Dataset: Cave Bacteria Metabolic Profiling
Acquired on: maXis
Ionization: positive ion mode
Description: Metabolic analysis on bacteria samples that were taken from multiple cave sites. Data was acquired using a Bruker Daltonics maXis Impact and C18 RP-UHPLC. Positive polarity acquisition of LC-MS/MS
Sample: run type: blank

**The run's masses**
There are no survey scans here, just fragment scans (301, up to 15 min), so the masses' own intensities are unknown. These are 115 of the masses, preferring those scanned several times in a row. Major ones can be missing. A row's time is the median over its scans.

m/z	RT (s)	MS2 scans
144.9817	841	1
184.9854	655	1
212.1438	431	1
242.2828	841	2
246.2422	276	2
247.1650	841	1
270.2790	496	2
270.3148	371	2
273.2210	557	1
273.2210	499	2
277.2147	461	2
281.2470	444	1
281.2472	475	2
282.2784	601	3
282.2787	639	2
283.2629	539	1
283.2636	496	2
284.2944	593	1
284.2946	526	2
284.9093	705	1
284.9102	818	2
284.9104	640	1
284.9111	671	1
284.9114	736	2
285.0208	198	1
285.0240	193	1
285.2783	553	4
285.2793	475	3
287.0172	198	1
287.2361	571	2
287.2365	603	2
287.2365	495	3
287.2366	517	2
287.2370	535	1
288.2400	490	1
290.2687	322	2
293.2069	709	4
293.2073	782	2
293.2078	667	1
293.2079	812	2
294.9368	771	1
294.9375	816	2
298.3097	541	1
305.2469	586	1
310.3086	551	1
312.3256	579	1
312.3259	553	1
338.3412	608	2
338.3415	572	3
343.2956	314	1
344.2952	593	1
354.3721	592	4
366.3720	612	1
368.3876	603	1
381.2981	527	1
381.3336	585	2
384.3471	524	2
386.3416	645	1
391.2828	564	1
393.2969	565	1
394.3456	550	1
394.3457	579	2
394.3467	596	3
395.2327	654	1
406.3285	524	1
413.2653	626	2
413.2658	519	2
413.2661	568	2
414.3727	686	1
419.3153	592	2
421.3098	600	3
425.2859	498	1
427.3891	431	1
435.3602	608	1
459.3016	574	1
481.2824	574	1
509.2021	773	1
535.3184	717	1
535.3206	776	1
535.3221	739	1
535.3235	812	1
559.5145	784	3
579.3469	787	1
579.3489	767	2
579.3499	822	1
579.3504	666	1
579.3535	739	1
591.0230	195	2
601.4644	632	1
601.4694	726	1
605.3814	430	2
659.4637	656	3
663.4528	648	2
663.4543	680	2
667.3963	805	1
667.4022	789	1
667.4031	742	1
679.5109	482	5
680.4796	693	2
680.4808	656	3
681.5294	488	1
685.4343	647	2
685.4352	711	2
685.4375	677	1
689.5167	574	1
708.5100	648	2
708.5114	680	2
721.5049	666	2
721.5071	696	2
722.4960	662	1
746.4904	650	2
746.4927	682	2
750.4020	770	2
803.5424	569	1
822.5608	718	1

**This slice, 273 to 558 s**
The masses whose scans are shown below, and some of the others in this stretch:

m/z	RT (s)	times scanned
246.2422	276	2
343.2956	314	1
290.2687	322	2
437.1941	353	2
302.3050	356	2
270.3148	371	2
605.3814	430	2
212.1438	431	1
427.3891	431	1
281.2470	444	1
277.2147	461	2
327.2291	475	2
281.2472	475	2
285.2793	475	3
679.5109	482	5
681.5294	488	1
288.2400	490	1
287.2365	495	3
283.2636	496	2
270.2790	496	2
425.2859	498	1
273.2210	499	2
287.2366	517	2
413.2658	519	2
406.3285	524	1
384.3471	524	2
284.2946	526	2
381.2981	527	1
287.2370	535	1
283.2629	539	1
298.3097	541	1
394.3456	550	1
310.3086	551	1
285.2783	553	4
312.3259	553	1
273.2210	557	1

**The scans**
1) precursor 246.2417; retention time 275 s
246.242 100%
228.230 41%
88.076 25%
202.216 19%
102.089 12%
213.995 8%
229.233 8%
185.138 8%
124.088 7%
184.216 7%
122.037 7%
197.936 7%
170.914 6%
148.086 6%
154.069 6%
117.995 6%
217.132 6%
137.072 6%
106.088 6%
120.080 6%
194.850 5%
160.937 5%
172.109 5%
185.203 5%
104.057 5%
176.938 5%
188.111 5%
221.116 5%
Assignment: Best ion formula, uncertain: C14H32NO2+.

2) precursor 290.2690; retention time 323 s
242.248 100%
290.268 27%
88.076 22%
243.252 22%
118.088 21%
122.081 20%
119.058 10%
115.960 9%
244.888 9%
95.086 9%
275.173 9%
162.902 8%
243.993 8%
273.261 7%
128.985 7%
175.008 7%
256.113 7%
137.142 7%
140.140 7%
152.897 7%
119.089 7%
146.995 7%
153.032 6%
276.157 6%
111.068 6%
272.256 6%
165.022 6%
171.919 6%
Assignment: Best ion formula, uncertain: C16H36NO3+.
Assigned peaks:
- 290.268: C16H36NO3+ precursor
- 272.256: C16H34NO2+ (loss of H2O)
- 242.248: C15H32NO+ (loss of CH4O2)
- 122.081: C4H12NO3+
- 118.088: C5H12NO2+
- 95.086: C7H11+
- 88.076: C4H10NO+

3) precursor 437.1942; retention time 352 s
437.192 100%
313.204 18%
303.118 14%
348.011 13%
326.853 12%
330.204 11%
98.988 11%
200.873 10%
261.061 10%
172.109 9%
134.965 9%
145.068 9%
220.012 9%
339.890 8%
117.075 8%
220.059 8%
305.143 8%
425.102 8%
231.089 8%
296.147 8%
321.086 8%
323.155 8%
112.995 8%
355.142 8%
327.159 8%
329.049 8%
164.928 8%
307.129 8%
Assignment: Best ion formula, uncertain: C24H30NaO6+. Another ion of the same compound would help confirm this.

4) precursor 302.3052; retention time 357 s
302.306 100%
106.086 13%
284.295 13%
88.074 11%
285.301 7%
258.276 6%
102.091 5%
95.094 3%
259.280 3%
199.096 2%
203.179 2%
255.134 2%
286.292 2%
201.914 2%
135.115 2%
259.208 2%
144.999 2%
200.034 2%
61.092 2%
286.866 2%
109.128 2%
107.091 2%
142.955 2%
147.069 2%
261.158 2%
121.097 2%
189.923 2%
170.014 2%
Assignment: Ion formula C18H40NO2+; adduct and structure open.

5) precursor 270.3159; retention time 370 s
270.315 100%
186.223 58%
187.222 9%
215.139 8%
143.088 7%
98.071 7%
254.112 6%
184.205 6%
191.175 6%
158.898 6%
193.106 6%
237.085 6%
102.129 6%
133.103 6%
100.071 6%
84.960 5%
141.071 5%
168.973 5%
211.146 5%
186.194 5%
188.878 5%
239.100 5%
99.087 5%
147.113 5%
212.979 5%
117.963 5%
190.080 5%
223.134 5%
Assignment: Best ion formula, uncertain: C18H40N+.
Assigned peaks:
- 270.315: C18H40N+ precursor
- 186.223: C12H28N+ (loss of C6H12)
- 184.205: C12H26N+ (loss of C6H14)
- 102.129: C6H16N+

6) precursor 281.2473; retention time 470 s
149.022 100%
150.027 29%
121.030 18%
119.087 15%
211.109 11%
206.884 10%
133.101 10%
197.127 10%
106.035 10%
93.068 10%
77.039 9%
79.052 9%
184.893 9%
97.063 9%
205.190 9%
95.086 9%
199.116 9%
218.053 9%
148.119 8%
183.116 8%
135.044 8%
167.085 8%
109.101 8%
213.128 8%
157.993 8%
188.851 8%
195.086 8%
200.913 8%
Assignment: Best ion formula, uncertain: C18H33O2+. This scan alone may not settle the call. Much of the strong signal is not assigned to this ion.

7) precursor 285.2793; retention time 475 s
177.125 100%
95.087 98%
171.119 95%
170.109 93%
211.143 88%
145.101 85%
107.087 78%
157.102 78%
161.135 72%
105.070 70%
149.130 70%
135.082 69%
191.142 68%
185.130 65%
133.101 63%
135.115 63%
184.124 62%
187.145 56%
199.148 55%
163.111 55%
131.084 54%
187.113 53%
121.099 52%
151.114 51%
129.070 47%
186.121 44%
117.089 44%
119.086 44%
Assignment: Best ion formula, uncertain: C18H37O2+. This scan alone may not settle the call.

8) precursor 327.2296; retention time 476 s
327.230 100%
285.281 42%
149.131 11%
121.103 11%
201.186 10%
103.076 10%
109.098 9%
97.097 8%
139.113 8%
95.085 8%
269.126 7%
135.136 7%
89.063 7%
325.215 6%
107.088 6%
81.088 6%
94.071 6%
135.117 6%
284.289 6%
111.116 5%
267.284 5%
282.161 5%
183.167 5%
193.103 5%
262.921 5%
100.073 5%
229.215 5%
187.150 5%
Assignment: Ion formula C20H32NaO2+; adduct and structure open. Another ion of the same compound would help confirm this.

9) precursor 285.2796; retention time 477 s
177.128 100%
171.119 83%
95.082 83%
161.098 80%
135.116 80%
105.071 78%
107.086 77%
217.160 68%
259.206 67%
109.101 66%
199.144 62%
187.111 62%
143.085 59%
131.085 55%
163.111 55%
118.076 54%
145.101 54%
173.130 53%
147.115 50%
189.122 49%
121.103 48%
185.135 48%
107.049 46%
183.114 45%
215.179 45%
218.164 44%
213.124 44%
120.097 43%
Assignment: Best ion formula, uncertain: C18H37O2+. This scan alone may not settle the call.

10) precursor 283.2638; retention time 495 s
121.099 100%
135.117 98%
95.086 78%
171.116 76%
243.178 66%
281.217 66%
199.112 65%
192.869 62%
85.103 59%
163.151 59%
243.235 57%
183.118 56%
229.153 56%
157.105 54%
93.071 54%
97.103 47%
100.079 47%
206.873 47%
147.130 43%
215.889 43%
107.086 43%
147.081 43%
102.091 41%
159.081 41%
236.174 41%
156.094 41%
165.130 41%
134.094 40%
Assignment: Best ion formula, uncertain: C18H35O2+. Much of the strong signal is not assigned to this ion.

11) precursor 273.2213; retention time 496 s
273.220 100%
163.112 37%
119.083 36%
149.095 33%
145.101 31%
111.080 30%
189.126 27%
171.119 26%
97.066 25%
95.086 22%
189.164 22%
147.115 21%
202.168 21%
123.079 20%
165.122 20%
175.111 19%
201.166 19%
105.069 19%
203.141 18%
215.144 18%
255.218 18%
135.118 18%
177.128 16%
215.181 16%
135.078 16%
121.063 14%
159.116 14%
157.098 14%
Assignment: Best ion formula, uncertain: C19H29O+.
Assigned peaks:
- 273.220: C19H29O+ precursor
- 215.181: C16H23+ (loss of C3H6O)
- 215.144: C15H19O+ (loss of C4H10)
- 203.141: C14H19O+ (loss of C5H10)
- 201.166: C15H21+ (loss of C4H8O)
- 189.164: C14H21+ (loss of C5H8O)
- 189.126: C13H17O+ (loss of C6H12)
- 177.128: C12H17O+ (loss of C7H12)
- 175.111: C12H15O+ (loss of C7H14)
- 163.112: C11H15O+
- 159.116: C12H15+
- 149.095: C10H13O+
- 147.115: C11H15+
- 145.101: C11H13+
- 135.118: C10H15+
- 123.079: C8H11O+
- 121.063: C8H9O+
- 111.080: C7H11O+
- 105.069: C8H9+
- 97.066: C6H9O+
- 95.086: C7H11+

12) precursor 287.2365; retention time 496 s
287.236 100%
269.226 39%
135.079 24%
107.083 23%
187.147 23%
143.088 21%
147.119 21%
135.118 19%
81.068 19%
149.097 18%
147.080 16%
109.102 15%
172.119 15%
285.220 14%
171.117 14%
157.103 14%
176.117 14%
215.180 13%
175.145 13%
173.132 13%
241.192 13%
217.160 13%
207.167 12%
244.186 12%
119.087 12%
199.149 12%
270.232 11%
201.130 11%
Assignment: Ion formula C20H31O+; adduct and structure open.

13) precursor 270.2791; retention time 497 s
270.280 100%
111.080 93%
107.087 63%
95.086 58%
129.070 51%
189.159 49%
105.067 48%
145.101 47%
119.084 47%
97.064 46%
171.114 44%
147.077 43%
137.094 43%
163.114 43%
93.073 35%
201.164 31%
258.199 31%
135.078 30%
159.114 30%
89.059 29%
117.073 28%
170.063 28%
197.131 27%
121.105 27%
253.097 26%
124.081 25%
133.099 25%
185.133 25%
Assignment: Ion formula C17H36NO+; adduct and structure open. This scan alone may not settle the call. Much of the strong signal is not assigned to this ion.

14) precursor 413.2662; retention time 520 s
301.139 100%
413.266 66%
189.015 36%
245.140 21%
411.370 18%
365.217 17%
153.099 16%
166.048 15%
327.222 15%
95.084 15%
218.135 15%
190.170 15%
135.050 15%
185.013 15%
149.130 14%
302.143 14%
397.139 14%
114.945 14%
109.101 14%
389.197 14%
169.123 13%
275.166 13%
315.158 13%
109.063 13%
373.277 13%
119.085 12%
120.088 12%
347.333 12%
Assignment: Best ion formula, uncertain: C24H38NaO4+.

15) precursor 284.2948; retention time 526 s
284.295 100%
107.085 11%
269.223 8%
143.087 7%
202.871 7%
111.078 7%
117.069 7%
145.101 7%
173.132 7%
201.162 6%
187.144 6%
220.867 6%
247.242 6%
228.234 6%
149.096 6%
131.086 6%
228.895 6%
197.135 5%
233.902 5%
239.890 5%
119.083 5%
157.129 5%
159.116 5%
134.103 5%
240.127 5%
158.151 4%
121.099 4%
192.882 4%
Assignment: Best ion formula, uncertain: C18H38NO+.

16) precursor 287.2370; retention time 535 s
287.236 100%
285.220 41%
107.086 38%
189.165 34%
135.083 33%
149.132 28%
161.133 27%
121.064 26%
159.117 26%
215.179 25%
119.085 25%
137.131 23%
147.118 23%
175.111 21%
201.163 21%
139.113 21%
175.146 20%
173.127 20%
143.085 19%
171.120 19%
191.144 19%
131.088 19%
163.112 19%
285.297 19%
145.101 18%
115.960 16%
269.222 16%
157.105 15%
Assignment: C20H31O+; most likely C20H30O as [M+H]+. No structure assigned.
Assigned peaks:
- 287.236: C20H31O+ precursor
- 215.179: C16H23+ (loss of C4H8O)
- 201.163: C15H21+ (loss of C5H10O)
- 191.144: C13H19O+ (loss of C7H12)
- 189.165: C14H21+ (loss of C6H10O)
- 175.111: C12H15O+
- 163.112: C11H15O+
- 161.133: C12H17+
- 159.117: C12H15+
- 149.132: C11H17+
- 147.118: C11H15+
- 145.101: C11H13+
- 143.085: C11H11+
- 139.113: C9H15O+
- 137.131: C10H17+
- 121.064: C8H9O+
- 119.085: C9H11+
- 107.086: C8H11+

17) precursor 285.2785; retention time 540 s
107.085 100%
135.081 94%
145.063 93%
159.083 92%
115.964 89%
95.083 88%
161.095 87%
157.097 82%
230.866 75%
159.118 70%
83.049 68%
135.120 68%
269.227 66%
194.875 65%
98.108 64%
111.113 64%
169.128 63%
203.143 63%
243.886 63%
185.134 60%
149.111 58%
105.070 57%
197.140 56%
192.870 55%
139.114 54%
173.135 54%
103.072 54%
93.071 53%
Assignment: Best ion formula, uncertain: C18H37O2+. Much of the strong signal is not assigned to this ion.

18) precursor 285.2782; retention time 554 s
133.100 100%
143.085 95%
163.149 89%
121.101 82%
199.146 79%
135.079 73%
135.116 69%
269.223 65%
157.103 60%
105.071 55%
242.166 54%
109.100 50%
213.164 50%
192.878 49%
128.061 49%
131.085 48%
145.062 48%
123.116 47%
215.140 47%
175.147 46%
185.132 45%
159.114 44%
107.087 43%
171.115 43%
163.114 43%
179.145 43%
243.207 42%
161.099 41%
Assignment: Best ion formula, uncertain: C18H37O2+. Much of the strong signal is not assigned to this ion.

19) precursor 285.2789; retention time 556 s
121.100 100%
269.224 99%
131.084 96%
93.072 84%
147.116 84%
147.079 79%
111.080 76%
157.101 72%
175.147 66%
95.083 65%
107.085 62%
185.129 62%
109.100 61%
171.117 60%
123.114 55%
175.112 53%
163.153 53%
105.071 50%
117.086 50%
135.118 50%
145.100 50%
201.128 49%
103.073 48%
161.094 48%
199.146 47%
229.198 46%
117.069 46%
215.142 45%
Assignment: Best ion formula, uncertain: C18H37O2+. This scan alone may not settle the call. Much of the strong signal is not assigned to this ion.

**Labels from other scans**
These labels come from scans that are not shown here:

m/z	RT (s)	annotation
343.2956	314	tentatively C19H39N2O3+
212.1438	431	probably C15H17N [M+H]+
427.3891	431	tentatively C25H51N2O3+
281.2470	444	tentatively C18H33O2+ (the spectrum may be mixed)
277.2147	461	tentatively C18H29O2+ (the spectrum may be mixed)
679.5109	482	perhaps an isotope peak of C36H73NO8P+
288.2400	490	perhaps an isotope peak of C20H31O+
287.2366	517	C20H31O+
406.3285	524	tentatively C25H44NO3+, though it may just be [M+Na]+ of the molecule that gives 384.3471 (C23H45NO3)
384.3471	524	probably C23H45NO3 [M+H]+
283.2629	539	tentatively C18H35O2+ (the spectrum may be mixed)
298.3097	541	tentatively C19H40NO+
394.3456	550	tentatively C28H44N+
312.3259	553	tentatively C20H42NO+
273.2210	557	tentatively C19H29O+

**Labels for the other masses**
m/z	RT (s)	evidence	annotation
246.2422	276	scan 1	tentatively C14H32NO2+
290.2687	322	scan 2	tentatively C16H36NO3+
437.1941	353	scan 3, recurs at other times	tentatively C24H30NaO6+ (perhaps background, or a peak's tail)
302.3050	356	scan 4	probably C18H40NO2+
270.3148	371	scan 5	tentatively C18H40N+
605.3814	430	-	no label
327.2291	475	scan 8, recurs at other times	probably C20H32NaO2+ (perhaps background, or a peak's tail)
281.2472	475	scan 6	tentatively C18H33O2+ (the spectrum may be mixed)
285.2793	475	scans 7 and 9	tentatively C18H37O2+
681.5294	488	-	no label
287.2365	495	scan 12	probably C20H31O+
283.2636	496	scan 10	tentatively C18H35O2+ (the spectrum may be mixed)
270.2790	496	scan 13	probably C17H36NO+ (the spectrum may be mixed)
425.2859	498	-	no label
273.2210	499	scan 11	tentatively C19H29O+
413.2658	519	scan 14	tentatively C24H38NaO4+
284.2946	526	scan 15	tentatively C18H38NO+
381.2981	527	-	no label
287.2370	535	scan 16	probably C20H30O [M+H]+
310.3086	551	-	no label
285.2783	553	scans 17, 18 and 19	tentatively C18H37O2+ (the spectrum may be mixed)